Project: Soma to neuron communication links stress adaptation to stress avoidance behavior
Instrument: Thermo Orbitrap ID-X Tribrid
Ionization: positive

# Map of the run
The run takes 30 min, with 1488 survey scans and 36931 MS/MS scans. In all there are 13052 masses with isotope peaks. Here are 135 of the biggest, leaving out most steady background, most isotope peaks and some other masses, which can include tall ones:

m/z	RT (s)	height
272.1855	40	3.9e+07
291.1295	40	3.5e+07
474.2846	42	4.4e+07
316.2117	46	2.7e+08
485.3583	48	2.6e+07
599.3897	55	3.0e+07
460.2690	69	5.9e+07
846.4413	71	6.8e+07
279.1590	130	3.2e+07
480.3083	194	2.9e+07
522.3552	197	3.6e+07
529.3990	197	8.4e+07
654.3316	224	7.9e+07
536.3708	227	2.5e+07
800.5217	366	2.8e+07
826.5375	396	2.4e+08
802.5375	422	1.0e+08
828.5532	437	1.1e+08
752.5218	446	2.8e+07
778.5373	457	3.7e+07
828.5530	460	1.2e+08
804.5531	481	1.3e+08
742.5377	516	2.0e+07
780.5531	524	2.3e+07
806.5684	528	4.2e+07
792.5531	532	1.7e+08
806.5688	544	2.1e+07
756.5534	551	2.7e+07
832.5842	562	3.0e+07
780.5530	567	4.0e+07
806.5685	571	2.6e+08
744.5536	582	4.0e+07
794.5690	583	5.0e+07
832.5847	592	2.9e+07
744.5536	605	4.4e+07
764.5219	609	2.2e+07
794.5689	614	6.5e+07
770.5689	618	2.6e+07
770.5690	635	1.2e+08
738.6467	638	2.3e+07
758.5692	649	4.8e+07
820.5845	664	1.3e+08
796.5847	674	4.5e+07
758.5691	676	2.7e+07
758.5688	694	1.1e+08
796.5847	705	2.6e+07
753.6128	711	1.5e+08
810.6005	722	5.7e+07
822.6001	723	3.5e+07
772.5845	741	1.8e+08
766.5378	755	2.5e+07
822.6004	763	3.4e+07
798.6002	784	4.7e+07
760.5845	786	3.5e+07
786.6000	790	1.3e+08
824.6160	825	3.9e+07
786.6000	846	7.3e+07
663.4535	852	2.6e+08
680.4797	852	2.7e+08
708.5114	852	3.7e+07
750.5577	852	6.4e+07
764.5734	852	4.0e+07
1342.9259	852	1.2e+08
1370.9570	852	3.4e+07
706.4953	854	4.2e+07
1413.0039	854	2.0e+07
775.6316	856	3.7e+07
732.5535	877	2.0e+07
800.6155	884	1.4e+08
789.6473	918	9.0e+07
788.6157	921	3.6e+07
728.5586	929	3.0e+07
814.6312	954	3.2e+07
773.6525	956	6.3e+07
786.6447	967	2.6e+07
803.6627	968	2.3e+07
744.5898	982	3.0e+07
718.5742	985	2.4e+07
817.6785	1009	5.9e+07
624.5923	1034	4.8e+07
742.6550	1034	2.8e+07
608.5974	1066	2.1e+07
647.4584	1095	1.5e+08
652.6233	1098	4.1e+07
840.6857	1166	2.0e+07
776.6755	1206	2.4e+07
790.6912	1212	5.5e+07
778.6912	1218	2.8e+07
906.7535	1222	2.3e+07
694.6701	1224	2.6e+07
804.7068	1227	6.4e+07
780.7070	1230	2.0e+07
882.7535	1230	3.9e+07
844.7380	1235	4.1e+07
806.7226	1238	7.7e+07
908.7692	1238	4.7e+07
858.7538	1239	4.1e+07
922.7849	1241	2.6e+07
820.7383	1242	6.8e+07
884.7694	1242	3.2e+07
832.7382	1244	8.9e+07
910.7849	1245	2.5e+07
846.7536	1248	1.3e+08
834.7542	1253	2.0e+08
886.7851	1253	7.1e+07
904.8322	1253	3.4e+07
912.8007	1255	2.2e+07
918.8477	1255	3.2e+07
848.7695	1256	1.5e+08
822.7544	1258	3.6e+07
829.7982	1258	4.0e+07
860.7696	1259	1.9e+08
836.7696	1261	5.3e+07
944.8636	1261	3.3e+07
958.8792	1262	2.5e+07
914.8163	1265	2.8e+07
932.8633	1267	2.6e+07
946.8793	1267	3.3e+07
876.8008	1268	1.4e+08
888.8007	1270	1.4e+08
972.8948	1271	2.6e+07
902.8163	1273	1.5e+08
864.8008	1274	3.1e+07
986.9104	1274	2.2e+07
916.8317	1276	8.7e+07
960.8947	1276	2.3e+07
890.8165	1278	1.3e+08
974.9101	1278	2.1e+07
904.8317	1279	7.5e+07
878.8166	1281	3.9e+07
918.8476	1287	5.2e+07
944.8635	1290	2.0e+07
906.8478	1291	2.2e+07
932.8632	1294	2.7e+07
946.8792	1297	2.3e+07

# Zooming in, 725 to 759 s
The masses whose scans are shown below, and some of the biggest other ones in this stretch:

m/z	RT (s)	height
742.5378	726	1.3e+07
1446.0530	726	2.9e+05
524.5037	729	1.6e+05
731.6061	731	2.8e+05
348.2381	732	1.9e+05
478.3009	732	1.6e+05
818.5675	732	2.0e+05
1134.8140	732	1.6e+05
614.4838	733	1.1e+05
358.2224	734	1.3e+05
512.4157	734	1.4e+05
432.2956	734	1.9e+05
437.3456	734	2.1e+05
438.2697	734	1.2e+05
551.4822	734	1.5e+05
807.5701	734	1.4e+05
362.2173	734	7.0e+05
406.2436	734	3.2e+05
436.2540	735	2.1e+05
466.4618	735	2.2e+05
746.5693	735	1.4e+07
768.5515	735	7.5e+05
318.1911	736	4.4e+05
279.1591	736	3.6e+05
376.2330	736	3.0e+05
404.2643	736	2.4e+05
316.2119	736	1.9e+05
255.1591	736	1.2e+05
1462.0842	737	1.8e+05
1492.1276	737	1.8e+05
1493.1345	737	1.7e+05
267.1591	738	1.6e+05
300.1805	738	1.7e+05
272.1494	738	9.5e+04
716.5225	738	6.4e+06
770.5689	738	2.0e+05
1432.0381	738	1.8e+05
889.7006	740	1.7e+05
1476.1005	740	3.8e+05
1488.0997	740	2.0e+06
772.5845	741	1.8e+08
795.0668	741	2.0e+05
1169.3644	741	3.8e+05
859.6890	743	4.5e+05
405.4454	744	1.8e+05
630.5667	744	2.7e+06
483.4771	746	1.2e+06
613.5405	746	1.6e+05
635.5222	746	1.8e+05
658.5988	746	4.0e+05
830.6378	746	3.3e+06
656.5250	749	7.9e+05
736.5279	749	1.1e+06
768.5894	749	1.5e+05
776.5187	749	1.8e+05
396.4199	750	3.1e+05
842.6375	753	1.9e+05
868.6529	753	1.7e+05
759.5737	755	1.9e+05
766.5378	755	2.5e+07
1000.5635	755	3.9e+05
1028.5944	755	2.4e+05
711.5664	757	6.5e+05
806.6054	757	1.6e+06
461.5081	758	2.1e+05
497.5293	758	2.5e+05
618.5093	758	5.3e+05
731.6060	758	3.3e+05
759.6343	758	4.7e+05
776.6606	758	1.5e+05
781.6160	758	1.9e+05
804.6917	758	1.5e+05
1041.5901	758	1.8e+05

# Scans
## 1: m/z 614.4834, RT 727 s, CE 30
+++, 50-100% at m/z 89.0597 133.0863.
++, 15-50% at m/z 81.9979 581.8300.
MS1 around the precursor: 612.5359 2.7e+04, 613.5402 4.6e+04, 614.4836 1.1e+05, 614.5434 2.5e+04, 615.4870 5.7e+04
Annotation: Likely formula C31H64O10 ([M+NH4]+, ion C31H68NO10+).
Peak assignments: 89.0597 = C4H9O2+; 133.0863 = C6H13O3+
Ranked candidates for C31H64O10 [M+NH4]+: CCCCCCCCCCCCCOCCOCCOCCOCCOCCOCCOCCOCCOCCO, p=0.26; CCCCCCCOCCOCCOCCOCCOCCOCCOCCOCCOCCOCCCCCC, p=0.03; none of these, p=0.71

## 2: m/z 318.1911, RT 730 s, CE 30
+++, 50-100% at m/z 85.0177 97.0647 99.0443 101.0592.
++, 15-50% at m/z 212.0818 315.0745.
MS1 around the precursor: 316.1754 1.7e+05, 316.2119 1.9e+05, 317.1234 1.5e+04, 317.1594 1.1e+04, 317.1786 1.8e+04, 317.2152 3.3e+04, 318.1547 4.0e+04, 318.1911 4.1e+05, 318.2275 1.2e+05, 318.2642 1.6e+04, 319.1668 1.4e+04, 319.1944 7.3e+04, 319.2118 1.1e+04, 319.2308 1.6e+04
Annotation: Composition C15H28NO6+; not identified further. A better scan would help confirm this.
Peak assignments: 97.0647 = C6H9O+; 99.0443 = C5H7O2+; 101.0592 = C5H9O2+

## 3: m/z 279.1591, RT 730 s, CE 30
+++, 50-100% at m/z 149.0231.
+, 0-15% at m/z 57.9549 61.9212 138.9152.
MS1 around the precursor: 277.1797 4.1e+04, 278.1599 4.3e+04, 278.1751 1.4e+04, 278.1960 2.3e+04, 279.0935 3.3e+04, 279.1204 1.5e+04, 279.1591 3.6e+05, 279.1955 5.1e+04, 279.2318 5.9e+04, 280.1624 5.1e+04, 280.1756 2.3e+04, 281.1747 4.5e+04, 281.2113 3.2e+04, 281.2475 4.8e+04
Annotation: Tentative composition C16H23O4+.
Peak assignments: 149.0231 = C8H5O3+
Ranked candidates for C16H22O4 [M+H]+: Dibutyl phthalate, CCCCOC(=O)c1ccccc1C(=O)OCCCC, p=0.26; Octyl hydrogen phthalate, CCCCCCCCOC(=O)c1ccccc1C(=O)O, p=0.05; Diisobutyl phthalate, CC(C)COC(=O)c1ccccc1C(=O)OCC(C)C, p=0.05; none of these, p=0.64

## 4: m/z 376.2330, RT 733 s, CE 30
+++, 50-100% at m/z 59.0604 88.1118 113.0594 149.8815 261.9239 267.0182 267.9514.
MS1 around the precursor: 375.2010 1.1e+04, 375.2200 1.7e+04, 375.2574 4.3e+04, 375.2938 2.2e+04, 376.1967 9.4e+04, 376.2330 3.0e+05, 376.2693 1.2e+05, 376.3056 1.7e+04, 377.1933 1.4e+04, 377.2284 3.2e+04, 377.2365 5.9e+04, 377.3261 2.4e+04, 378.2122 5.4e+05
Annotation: Tentative composition C18H34NO7+. A better scan would help confirm this. Some main peaks are unassigned, so the spectrum may be mixed.

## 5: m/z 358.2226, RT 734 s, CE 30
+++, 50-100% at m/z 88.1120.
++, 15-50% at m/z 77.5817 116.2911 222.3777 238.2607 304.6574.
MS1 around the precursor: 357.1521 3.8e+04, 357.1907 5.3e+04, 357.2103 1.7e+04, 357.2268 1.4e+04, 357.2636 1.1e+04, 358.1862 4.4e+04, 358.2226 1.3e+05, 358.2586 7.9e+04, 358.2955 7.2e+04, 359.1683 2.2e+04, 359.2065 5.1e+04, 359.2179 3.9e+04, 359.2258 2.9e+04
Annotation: Tentative composition C18H32NO6+. This ion alone may not settle the call. Some main peaks are unassigned, so the spectrum may be mixed. The spectrum may be mixed.

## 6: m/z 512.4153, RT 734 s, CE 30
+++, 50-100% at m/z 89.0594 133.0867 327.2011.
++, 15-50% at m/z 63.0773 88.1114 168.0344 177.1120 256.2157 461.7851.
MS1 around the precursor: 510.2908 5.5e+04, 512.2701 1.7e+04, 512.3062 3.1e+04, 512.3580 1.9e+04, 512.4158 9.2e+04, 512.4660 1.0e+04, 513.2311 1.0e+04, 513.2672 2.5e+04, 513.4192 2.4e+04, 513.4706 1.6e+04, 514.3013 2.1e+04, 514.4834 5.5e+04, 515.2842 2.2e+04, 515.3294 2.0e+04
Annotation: Tentative composition C26H58NO8+. A better scan would help confirm this.
Peak assignments: 89.0594 = C4H9O2+; 177.1120 = C8H17O4+; 327.2011 = C14H31O8+

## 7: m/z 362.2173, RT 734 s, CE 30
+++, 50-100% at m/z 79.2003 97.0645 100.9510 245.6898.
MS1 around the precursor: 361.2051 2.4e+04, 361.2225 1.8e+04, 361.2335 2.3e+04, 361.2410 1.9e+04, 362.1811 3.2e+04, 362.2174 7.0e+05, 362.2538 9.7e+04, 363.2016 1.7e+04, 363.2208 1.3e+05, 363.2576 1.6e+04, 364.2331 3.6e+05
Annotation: Tentative composition C17H32NO7+. A better scan would help confirm this. Some main peaks are unassigned, so the spectrum may be mixed.

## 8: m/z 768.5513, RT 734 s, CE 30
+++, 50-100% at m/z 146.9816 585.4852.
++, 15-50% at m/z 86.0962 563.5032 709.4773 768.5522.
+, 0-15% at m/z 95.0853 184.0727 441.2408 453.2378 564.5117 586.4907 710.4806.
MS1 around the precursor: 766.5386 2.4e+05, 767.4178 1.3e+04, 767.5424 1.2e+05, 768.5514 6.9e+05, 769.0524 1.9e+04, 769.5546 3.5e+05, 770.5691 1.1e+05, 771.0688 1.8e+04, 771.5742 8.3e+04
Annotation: Likely formula C41H80NO8P ([M+Na]+, ion C41H80NNaO8P+).
Peak assignments: 86.0962 = C5H12N+; 146.9816 = C2H5NaO4P+; 563.5032 = C36H67O4+; 709.4773 = C38H71NaO8P+ loss of C3H9N; 768.5522 = C41H80NNaO8P+ (precursor)

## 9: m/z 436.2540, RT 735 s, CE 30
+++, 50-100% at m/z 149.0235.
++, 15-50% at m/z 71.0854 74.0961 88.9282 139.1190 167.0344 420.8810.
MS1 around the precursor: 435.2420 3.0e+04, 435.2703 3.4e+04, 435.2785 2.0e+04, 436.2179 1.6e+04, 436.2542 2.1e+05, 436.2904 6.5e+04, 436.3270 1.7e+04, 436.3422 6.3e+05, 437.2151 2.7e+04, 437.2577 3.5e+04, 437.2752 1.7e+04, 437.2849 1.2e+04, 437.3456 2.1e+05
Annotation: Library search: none. No formula scored well. Low-mass fragments fit 74.0961 C4H12N+, 71.0854 C5H11+. The spectrum may be mixed.

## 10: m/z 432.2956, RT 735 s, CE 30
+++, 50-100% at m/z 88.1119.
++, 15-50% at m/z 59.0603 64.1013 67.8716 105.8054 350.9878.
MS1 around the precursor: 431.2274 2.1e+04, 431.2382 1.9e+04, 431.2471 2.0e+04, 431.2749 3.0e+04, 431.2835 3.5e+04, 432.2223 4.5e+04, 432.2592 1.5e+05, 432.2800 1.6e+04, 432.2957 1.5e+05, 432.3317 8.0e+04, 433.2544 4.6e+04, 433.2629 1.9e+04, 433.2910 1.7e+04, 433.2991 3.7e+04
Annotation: Tentative composition C22H42NO7+. A better scan would help confirm this. Some main peaks are unassigned, so the spectrum may be mixed. The spectrum may be mixed.

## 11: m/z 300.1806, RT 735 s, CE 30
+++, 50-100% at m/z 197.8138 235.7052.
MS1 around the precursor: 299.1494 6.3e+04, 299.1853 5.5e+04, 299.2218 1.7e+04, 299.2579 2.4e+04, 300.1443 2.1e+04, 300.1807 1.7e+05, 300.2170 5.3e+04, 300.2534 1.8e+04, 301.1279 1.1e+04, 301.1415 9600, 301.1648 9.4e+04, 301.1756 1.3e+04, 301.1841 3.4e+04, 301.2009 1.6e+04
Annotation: Tentative composition C15H26NO5+. This ion alone may not settle the call. Some main peaks are unassigned, so the spectrum may be mixed.

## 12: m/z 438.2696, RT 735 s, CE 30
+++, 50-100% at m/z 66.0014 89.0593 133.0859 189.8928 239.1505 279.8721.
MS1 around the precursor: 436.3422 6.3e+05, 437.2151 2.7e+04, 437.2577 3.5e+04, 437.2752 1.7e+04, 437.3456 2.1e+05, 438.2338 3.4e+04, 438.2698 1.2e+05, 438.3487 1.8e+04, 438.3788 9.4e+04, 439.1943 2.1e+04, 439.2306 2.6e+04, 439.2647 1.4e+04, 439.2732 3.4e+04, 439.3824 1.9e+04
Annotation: Tentative composition C20H40NO9+. This spectrum alone may not be enough to confirm it. The spectrum may be mixed.
Peak assignments: 89.0593 = C4H9O2+; 133.0859 = C6H13O3+; 239.1505 = C13H21NO3+•

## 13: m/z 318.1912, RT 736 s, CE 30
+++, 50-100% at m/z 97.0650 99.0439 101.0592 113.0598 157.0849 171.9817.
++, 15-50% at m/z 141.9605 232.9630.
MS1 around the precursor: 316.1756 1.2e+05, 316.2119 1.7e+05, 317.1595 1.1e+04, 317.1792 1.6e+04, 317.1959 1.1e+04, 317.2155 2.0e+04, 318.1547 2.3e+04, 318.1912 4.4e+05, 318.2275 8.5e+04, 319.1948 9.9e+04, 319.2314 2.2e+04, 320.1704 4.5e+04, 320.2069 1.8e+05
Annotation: Tentative composition C15H28NO6+.
Peak assignments: 97.0650 = C6H9O+; 99.0439 = C5H7O2+; 101.0592 = C5H9O2+; 113.0598 = C6H9O2+; 157.0849 = C8H13O3+

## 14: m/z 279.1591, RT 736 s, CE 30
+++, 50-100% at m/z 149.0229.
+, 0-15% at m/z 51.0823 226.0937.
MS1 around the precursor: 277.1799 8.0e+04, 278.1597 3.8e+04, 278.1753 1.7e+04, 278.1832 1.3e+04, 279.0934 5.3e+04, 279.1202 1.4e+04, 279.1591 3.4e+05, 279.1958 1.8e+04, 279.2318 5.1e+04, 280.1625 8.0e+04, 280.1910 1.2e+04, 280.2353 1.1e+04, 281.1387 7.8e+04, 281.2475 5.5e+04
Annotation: Tentative composition C16H23O4+.
Peak assignments: 149.0229 = C8H5O3+
Ranked candidates for C16H22O4 [M+H]+: Dibutyl phthalate, CCCCOC(=O)c1ccccc1C(=O)OCCCC, p=0.26; Diisobutyl phthalate, CC(C)COC(=O)c1ccccc1C(=O)OCC(C)C, p=0.05; Octyl hydrogen phthalate, CCCCCCCCOC(=O)c1ccccc1C(=O)O, p=0.04; none of these, p=0.65

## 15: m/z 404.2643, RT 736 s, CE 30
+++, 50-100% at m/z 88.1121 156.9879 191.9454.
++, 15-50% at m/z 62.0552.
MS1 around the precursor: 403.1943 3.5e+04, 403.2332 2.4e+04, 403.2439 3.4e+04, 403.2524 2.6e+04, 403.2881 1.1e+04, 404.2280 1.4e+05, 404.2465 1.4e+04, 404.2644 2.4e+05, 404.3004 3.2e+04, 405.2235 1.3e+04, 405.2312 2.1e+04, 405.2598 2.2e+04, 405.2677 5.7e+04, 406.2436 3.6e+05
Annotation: Tentative composition C20H38NO7+. This ion alone may not settle the call. Some main peaks are unassigned, so the spectrum may be mixed.

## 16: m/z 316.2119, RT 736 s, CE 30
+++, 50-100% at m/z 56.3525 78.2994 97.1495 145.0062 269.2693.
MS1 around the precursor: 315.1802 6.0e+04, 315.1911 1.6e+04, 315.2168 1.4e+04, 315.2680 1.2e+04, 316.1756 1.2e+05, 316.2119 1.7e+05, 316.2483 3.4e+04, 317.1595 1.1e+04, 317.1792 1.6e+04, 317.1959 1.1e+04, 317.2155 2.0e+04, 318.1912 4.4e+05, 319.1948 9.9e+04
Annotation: Tentative composition C16H30NO5+. A better scan would help confirm this. Some main peaks are unassigned, so the spectrum may be mixed.

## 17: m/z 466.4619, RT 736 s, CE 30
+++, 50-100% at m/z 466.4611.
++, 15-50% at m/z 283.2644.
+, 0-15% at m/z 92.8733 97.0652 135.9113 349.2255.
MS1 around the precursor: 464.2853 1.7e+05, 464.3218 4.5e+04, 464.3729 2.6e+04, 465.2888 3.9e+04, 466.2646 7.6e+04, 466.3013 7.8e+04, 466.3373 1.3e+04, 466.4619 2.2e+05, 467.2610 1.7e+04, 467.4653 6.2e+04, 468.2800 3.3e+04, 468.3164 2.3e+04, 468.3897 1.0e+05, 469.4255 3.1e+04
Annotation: Tentative composition C30H60NO2+. A better scan would help confirm this.

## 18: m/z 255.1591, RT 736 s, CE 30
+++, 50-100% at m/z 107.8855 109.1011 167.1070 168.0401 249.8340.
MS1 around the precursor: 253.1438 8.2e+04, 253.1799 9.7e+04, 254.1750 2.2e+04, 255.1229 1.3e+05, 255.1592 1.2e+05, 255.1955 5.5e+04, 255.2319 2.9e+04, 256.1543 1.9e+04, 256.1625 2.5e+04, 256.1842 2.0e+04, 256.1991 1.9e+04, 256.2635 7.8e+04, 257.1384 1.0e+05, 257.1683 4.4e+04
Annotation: Tentative composition C14H23O4+. This ion alone may not settle the call. The spectrum may be mixed.

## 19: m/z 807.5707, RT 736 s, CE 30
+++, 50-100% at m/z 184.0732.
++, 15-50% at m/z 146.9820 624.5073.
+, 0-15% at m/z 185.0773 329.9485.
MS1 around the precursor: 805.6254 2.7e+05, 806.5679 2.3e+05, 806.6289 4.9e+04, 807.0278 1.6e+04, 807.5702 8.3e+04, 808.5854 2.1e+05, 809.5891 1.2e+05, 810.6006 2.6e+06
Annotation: Likely the lipid PC 38:6 (C46H80NO8P, [M+H]+). What was isolated is the M+1 isotope of that ion.

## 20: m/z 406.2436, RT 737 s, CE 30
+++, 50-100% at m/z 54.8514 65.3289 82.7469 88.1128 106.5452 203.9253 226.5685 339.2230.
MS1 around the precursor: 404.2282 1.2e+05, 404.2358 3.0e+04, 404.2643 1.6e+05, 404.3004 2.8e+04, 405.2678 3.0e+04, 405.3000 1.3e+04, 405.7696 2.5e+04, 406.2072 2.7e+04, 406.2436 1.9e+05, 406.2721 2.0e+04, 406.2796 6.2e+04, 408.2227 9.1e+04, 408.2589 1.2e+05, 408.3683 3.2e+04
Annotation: Tentative composition C19H36NO8+. A better scan would help confirm this. Some main peaks are unassigned, so the spectrum may be mixed.

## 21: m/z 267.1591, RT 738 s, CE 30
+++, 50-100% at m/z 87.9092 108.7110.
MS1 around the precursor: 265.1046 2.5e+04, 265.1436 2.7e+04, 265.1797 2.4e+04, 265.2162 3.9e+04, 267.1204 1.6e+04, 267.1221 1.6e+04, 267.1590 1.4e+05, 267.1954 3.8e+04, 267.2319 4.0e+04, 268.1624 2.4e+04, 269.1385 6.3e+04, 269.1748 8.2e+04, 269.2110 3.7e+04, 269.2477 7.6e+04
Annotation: Composition C15H23O4+; not identified further. A better scan would help confirm this. Some main peaks are unassigned, so the spectrum may be mixed.

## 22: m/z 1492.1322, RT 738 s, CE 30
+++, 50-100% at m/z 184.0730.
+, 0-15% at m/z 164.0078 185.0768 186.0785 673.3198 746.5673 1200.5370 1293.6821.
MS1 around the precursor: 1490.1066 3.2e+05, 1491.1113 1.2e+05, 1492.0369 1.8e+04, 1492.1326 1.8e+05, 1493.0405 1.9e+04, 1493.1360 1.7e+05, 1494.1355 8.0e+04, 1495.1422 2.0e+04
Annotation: Likely the lipid PC 33:1 (C41H80NO8P, [2M+H]+). This ion alone may not settle the call.
Peak assignments: 184.0730 = C5H15NO4P+

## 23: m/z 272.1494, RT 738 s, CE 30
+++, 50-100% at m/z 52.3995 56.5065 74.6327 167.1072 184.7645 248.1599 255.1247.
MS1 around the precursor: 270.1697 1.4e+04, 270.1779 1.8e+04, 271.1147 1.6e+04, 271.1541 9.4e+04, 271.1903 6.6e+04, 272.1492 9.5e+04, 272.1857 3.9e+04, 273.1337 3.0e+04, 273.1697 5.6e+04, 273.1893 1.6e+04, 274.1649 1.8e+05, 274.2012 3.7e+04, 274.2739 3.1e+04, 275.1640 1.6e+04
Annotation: Composition C13H22NO5+; not identified further. A better scan would help confirm this. Some main peaks are unassigned, so the spectrum may be mixed.

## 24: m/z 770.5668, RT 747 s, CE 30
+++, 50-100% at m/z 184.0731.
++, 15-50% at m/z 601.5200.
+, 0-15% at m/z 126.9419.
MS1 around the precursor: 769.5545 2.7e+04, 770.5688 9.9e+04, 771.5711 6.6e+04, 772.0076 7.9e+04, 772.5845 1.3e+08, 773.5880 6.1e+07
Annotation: [M+H]+ of C43H80NO8P; a weak lead is PE-NMe2(18:2(9Z,12Z)/18:1(9Z)), CCCCCC=CCC=CCCCCCCCC(=O)OCC(COP(=O)(O)OCCN(C)C)OC(=O)CCCCCCCC=CCCCCCCCC or something close to it. A better scan would help confirm this.
Peak assignments: 184.0731 = C5H15NO4P+

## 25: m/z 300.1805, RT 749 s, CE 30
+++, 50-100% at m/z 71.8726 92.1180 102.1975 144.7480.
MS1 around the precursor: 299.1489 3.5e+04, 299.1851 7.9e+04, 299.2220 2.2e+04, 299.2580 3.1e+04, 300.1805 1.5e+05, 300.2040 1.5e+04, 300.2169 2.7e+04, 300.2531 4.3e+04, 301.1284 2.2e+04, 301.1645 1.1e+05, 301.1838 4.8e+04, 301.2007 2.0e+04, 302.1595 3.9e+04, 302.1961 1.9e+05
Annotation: Composition C15H26NO5+; not identified further. This ion alone may not settle the call. Some main peaks are unassigned, so the spectrum may be mixed.

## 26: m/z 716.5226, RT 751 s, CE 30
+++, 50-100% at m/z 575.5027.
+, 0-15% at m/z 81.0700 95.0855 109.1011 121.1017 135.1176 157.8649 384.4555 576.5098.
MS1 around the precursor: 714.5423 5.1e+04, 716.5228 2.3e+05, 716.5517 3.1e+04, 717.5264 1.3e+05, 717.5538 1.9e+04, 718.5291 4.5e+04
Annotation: [M+H]+ of PE 34:2, C39H74NO8P (rule-based lipid annotation).
Peak assignments: 81.0700 = C6H9+; 95.0855 = C7H11+; 109.1011 = C8H13+; 121.1017 = C9H13+; 135.1176 = C10H15+; 575.5027 = C37H67O4+; 576.5098 = C33H71NO4P+

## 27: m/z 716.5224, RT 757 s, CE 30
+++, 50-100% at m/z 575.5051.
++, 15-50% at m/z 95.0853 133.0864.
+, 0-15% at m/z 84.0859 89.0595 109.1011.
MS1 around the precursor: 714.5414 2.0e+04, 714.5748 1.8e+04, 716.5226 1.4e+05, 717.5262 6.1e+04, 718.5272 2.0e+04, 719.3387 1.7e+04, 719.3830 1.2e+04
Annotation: Fragments are those of a phosphatidylethanolamine. Mass fits PE 34:2, C39H74NO8P, as [M+H]+. Sum composition; the individual chains are not resolved.
Peak assignments: 95.0853 = C7H11+; 109.1011 = C8H13+

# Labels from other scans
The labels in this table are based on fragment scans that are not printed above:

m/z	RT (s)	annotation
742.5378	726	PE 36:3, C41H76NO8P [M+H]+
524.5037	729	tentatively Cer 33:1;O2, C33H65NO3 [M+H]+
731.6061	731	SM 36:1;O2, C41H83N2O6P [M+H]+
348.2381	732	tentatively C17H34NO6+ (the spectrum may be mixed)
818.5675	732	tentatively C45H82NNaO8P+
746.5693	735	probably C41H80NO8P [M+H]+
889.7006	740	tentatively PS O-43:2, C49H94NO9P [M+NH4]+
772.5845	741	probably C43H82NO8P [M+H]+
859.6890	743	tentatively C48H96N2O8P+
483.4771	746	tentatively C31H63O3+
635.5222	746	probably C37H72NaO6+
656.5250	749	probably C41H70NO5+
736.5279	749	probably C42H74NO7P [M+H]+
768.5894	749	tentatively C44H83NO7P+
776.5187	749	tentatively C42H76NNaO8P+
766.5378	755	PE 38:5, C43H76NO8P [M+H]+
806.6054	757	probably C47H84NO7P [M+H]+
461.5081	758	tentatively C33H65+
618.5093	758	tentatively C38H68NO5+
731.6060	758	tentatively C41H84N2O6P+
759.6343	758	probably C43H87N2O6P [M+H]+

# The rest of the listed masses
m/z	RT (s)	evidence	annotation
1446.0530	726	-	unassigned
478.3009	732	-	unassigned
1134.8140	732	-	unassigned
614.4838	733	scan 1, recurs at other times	probably C31H64O10 [M+NH4]+ (perhaps background, or a peak's tail)
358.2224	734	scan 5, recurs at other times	tentatively C18H32NO6+ (the spectrum may be mixed) (perhaps background, or a peak's tail)
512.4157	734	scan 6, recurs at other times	tentatively C26H58NO8+ (perhaps background, or a peak's tail)
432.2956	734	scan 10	tentatively C22H42NO7+ (the spectrum may be mixed)
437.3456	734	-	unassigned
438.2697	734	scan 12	tentatively C20H40NO9+ (the spectrum may be mixed)
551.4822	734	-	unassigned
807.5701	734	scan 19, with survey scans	probably an isotope peak of 806.5682
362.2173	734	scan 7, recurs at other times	tentatively C17H32NO7+ (the spectrum may be mixed) (perhaps background, or a peak's tail)
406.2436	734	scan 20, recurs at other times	tentatively C19H36NO8+ (the spectrum may be mixed) (perhaps background, or a peak's tail)
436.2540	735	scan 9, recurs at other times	unassigned (perhaps background, or a peak's tail)
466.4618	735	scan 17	tentatively C30H60NO2+
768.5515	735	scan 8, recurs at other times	probably C41H80NO8P [M+Na]+ (perhaps background, or a peak's tail)
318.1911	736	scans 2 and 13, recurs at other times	probably C15H28NO6+ (perhaps background, or a peak's tail)
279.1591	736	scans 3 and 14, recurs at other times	tentatively C16H23O4+ (perhaps background, or a peak's tail)
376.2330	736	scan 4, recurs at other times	tentatively C18H34NO7+ (the spectrum may be mixed) (perhaps background, or a peak's tail)
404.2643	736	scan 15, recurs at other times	tentatively C20H38NO7+ (the spectrum may be mixed) (perhaps background, or a peak's tail)
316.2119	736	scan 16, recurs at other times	tentatively C16H30NO5+ (the spectrum may be mixed) (perhaps background, or a peak's tail)
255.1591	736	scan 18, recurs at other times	tentatively C14H23O4+ (the spectrum may be mixed) (perhaps background, or a peak's tail)
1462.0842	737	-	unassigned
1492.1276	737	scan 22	likely PC 33:1, C41H80NO8P [2M+H]+
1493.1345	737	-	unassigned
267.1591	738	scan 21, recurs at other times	probably C15H23O4+ (the spectrum may be mixed) (perhaps background, or a peak's tail)
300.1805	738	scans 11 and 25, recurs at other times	tentatively C15H26NO5+ (the spectrum may be mixed) (perhaps background, or a peak's tail)
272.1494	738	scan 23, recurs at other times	probably C13H22NO5+ (the spectrum may be mixed) (perhaps background, or a peak's tail)
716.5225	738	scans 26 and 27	PE 34:2, C39H74NO8P [M+H]+
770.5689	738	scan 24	tentatively PE-NMe2(18:2(9Z,12Z)/18:1(9Z)) or an isomer, C43H80NO8P [M+H]+
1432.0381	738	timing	probably [2M+H]+ of the molecule that gives 716.5225 (PE 34:2)
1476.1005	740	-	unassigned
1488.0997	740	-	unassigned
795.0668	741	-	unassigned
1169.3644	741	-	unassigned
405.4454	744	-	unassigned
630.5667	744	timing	probably [M+NH4]+ of the molecule that gives 635.5222 (C37H72O6)
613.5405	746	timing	probably [M+H]+ of the molecule that gives 635.5222 (C37H72O6)
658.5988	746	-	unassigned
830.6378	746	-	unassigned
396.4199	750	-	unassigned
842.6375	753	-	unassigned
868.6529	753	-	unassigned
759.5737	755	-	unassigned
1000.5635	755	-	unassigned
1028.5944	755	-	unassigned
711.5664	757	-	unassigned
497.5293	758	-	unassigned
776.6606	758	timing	probably [M+NH4]+ of the molecule that gives 759.6343 (C43H87N2O6P)
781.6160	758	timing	probably [M+Na]+ of the molecule that gives 759.6343 (C43H87N2O6P)
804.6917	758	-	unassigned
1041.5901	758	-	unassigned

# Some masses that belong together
- At 738 s, 2 masses probably come from one molecule, PE 34:2 (C39H74NO8P): 716.5225 [M+H]+ and 1432.0381 [2M+H]+.
- At 746 s, 3 masses probably come from one molecule, C37H72O6: 635.5222 [M+Na]+, 613.5405 [M+H]+ and 630.5667 [M+NH4]+.
- At 758 s, 3 masses probably come from one molecule, C43H87N2O6P: 759.6343 [M+H]+, 781.6160 [M+Na]+ and 776.6606 [M+NH4]+.